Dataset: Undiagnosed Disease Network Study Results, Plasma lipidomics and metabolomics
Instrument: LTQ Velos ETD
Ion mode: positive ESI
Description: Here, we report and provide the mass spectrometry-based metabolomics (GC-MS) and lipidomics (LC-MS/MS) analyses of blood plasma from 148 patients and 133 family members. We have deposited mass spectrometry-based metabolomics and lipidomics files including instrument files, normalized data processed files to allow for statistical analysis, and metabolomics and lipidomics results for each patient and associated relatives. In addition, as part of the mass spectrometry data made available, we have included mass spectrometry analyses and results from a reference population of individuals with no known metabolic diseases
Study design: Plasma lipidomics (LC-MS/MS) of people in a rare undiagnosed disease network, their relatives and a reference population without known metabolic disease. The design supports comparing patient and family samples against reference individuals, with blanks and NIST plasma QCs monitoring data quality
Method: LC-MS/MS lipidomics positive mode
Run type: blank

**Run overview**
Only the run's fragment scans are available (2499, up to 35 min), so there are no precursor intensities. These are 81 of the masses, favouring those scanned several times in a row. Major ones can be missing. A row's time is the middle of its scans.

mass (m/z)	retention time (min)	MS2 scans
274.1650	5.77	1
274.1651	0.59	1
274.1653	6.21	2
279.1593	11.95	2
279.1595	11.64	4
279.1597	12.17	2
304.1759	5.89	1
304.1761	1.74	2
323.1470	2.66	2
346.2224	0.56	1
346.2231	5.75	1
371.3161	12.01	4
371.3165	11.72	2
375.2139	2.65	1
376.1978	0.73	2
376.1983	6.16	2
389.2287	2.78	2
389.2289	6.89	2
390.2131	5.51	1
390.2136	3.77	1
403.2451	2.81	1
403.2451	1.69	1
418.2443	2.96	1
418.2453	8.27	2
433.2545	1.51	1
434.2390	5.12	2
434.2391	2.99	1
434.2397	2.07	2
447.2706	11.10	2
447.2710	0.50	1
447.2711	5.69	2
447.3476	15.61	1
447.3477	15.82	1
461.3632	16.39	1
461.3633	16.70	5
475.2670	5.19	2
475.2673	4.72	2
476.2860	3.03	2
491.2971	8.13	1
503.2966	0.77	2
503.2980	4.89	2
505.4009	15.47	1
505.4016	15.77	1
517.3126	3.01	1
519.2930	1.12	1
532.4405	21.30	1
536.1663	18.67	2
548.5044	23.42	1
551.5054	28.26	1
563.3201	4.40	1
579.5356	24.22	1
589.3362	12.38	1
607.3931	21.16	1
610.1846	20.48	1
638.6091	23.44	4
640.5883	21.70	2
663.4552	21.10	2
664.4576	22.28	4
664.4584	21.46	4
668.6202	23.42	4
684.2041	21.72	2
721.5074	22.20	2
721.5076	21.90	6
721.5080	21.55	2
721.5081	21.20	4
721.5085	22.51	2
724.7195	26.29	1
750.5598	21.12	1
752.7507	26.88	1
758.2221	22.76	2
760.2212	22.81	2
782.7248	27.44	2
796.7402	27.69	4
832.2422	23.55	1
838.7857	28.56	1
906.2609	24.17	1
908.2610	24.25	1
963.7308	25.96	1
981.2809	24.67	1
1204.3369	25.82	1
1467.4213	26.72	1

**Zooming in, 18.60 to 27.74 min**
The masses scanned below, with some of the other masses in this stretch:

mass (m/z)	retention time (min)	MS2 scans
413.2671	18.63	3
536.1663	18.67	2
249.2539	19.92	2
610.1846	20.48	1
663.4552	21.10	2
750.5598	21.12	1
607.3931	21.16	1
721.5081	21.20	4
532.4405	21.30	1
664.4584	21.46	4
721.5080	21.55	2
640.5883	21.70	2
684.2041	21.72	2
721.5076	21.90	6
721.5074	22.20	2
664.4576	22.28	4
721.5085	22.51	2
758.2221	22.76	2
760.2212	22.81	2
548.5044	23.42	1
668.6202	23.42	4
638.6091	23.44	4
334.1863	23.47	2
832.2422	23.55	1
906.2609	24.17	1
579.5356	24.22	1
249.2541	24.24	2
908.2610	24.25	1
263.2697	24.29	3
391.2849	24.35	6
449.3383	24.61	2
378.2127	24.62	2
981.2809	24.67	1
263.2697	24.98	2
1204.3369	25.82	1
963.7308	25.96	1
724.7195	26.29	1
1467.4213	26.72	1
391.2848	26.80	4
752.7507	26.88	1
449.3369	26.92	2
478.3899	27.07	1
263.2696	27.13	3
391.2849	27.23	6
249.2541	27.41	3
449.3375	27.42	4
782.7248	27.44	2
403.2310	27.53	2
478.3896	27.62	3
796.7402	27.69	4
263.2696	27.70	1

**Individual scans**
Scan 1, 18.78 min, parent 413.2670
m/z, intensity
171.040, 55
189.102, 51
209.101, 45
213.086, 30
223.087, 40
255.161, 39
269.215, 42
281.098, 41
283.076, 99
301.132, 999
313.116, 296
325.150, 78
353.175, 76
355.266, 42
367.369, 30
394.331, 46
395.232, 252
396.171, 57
Tentative composition C24H38NaO4+. This scan alone may not settle the call.

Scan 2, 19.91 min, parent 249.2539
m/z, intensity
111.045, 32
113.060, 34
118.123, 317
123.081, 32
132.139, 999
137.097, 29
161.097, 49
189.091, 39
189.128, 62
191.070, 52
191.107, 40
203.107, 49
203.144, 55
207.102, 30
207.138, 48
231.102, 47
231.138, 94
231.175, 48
Fragments with one fitting formula: 132.139 C7H18NO+, 118.123 C6H16NO+.

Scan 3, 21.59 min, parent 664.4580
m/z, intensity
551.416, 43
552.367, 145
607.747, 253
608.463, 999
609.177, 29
Tentative composition C42H64O4P+. The selected precursor is its M+1 isotope peak.

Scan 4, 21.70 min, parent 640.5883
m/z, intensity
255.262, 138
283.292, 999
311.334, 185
Tentative composition C39H78NO5+. This scan alone may not settle the call. Some main peaks are unassigned, so the spectrum may be mixed.

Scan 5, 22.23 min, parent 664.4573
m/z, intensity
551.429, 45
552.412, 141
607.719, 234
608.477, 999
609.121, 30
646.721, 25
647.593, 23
Tentative composition C42H64O4P+. The selected precursor is its M+1 isotope peak.

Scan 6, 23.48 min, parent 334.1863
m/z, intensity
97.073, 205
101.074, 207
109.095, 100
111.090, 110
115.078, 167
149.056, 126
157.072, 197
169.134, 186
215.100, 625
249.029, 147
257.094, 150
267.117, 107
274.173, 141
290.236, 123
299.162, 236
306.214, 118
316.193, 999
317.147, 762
Fragments with one fitting formula: 169.134 C9H17N2O+.

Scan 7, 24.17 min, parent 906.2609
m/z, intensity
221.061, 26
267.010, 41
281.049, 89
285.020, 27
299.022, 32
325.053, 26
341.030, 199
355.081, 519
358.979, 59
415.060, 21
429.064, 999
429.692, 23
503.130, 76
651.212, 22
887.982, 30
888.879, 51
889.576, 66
Reads as siloxane background ion. This scan alone may not settle the call.

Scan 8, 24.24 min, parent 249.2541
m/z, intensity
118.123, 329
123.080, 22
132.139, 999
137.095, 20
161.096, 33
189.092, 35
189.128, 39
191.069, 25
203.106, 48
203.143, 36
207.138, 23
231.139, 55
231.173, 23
Fragments with one fitting formula: 132.139 C7H18NO+, 118.123 C6H16NO+.

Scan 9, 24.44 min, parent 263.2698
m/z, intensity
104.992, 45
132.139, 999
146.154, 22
Tentative composition C14H35N2O2+.
Fragment ions: 132.139: C7H18NO+ loss of C7H17NO

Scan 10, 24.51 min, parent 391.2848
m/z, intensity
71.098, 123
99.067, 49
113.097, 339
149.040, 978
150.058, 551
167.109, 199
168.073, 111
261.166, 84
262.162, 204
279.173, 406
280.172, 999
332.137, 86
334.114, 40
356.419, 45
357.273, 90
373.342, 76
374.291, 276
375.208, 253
Tentative composition C24H39O4+. This scan alone may not settle the call. Some main peaks are unassigned, so the spectrum may be mixed.

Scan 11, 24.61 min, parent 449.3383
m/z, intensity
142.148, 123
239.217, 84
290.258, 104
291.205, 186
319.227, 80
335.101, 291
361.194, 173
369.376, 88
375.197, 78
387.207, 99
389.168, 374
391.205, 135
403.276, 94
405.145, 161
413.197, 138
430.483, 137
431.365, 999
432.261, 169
Tentative composition C26H45N2O4+. This scan alone may not settle the call.

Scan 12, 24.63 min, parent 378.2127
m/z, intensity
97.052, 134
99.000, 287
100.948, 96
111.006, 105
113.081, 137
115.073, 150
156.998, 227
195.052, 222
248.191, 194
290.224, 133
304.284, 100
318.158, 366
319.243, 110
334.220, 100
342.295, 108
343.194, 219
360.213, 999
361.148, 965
Tentative composition C17H32NO8+. This scan alone may not settle the call. Some main peaks are unassigned, so the spectrum may be mixed.

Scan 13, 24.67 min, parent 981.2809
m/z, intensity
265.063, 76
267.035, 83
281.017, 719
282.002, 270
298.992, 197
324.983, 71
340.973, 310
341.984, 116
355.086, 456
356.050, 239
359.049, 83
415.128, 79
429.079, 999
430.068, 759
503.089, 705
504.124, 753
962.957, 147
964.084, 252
Ion C45H51NNaO22+, likely [M+Na]+ of C45H51NO22; structure open. The selected precursor is its M+1 isotope peak.

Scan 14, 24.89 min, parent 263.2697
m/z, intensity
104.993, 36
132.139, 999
Tentative composition C14H35N2O2+.
Fragment ions: 132.139: C7H18NO+ loss of C7H17NO

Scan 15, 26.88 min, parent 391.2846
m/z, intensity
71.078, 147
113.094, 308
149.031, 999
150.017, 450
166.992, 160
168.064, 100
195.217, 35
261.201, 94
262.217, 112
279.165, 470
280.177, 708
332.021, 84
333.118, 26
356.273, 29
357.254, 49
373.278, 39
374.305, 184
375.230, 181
Tentative composition C24H39O4+. This scan alone may not settle the call. Some main peaks are unassigned, so the spectrum may be mixed.

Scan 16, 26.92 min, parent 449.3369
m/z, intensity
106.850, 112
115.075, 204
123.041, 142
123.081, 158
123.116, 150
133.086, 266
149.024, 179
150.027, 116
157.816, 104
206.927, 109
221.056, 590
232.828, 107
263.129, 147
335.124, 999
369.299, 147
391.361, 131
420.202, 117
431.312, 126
Tentative composition C26H45N2O4+. This scan alone may not settle the call.

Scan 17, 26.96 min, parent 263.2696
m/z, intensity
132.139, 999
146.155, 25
Tentative composition C14H35N2O2+.
Fragment ions: 132.139: C7H18NO+ loss of C7H17NO

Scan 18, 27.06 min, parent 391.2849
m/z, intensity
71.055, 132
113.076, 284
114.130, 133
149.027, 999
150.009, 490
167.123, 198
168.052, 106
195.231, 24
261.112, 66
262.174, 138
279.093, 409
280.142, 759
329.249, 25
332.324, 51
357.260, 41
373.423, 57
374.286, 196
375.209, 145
Tentative composition C24H39O4+. Some main peaks are unassigned, so the spectrum may be mixed.

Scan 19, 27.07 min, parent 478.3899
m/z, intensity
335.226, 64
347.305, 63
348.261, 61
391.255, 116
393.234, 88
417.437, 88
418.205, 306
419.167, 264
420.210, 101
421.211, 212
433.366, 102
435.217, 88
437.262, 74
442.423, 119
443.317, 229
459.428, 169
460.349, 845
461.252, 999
Tentative composition C29H52NO4+. Some main peaks are unassigned, so the spectrum may be mixed.

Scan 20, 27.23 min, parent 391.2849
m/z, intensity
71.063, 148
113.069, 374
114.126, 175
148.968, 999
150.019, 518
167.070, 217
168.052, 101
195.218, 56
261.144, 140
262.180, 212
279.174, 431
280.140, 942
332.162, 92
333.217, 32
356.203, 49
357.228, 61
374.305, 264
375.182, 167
Tentative composition C24H39O4+. Some main peaks are unassigned, so the spectrum may be mixed.

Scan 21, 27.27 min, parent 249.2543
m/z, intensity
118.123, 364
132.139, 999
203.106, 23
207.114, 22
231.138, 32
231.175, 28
Fragments with one fitting formula: 132.139 C7H18NO+, 118.123 C6H16NO+.

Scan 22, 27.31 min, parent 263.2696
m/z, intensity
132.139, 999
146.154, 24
Tentative composition C14H35N2O2+.
Fragment ions: 132.139: C7H18NO+ loss of C7H17NO

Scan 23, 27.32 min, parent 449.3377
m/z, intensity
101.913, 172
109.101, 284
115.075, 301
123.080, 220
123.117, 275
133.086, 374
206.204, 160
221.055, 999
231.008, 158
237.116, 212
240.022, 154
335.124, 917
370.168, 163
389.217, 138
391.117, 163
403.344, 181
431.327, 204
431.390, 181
Tentative composition C26H45N2O4+. This scan alone may not settle the call.

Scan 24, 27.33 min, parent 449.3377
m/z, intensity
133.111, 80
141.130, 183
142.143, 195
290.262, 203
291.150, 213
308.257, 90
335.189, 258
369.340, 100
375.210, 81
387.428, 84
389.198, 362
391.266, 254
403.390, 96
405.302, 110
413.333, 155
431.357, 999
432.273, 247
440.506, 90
Tentative composition C26H45N2O4+. This scan alone may not settle the call.

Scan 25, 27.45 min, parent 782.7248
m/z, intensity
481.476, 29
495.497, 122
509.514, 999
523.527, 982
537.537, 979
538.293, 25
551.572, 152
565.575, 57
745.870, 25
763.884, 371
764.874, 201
Ion formula C48H96NO6+; adduct and structure open. This scan alone may not settle the call.

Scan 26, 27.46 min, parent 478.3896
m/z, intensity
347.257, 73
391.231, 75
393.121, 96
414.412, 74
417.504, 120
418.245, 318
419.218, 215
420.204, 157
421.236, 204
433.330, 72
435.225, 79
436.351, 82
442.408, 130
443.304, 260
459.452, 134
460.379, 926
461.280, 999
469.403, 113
Tentative composition C29H52NO4+.

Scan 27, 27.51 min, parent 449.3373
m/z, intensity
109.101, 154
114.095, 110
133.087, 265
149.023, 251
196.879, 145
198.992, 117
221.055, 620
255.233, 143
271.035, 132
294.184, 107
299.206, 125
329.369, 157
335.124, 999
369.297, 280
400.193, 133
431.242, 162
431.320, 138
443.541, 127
Tentative composition C26H45N2O4+. This scan alone may not settle the call.

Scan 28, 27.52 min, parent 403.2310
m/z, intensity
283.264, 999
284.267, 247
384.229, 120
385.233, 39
Formula candidates: C24H35O3S+, score 0.23.

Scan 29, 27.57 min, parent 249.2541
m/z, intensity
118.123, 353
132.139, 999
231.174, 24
Fragments with one fitting formula: 132.139 C7H18NO+, 118.123 C6H16NO+.

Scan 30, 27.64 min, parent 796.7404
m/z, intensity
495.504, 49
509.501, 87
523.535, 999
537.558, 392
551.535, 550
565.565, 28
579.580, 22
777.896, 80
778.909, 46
Tentative composition C49H98NO6+. This scan alone may not settle the call.

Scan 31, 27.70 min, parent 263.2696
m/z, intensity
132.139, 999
Tentative composition C14H35N2O2+.
Fragment ions: 132.139: C7H18NO+ loss of C7H17NO

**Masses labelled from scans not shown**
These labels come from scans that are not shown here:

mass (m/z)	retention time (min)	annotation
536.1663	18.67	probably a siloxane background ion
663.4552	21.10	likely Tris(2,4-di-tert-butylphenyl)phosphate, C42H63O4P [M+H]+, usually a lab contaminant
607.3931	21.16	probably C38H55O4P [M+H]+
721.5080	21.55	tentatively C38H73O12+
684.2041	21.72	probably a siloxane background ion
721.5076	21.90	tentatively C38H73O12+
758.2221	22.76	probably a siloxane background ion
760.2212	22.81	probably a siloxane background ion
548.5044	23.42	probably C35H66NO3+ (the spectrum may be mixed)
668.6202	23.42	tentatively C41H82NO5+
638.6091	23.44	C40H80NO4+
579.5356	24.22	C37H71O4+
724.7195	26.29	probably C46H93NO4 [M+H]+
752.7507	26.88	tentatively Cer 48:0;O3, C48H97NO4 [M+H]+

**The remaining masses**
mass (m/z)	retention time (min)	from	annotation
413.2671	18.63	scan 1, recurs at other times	tentatively C24H38NaO4+ (perhaps background, or a peak's tail)
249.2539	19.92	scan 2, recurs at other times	unlabelled (perhaps background, or a peak's tail)
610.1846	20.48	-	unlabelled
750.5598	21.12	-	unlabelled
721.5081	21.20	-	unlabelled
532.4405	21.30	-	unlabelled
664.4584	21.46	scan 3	perhaps an isotope peak of C42H64O4P+
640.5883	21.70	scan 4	tentatively C39H78NO5+ (the spectrum may be mixed)
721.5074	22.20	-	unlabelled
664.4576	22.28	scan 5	perhaps an isotope peak of C42H64O4P+
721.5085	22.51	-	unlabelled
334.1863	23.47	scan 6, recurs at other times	unlabelled (perhaps background, or a peak's tail)
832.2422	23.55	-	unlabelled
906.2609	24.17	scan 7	probably a siloxane background ion
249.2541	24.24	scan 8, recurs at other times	unlabelled (perhaps background, or a peak's tail)
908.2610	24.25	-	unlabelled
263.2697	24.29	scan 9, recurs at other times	tentatively C14H35N2O2+ (perhaps background, or a peak's tail)
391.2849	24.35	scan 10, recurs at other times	tentatively C24H39O4+ (the spectrum may be mixed) (perhaps background, or a peak's tail)
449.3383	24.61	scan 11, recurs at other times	tentatively C26H45N2O4+ (perhaps background, or a peak's tail)
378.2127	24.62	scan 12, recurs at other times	tentatively C17H32NO8+ (the spectrum may be mixed) (perhaps background, or a peak's tail)
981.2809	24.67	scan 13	perhaps an isotope peak of C45H51NNaO22+
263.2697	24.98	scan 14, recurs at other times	tentatively C14H35N2O2+ (perhaps background, or a peak's tail)
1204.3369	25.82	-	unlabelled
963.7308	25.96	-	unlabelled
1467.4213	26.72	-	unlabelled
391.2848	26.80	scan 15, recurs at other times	tentatively C24H39O4+ (the spectrum may be mixed) (perhaps background, or a peak's tail)
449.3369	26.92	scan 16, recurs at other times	tentatively C26H45N2O4+ (perhaps background, or a peak's tail)
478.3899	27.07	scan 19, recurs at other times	tentatively C29H52NO4+ (the spectrum may be mixed) (perhaps background, or a peak's tail)
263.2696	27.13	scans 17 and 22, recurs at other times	tentatively C14H35N2O2+ (perhaps background, or a peak's tail)
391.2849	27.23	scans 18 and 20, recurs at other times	tentatively C24H39O4+ (the spectrum may be mixed) (perhaps background, or a peak's tail)
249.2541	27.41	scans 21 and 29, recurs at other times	unlabelled (perhaps background, or a peak's tail)
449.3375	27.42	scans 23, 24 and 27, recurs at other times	tentatively C26H45N2O4+ (perhaps background, or a peak's tail)
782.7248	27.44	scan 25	probably C48H96NO6+
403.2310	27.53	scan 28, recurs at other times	unlabelled (perhaps background, or a peak's tail)
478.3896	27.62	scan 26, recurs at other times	tentatively C29H52NO4+ (perhaps background, or a peak's tail)
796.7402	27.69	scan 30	tentatively C49H98NO6+
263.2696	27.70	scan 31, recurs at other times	tentatively C14H35N2O2+ (perhaps background, or a peak's tail)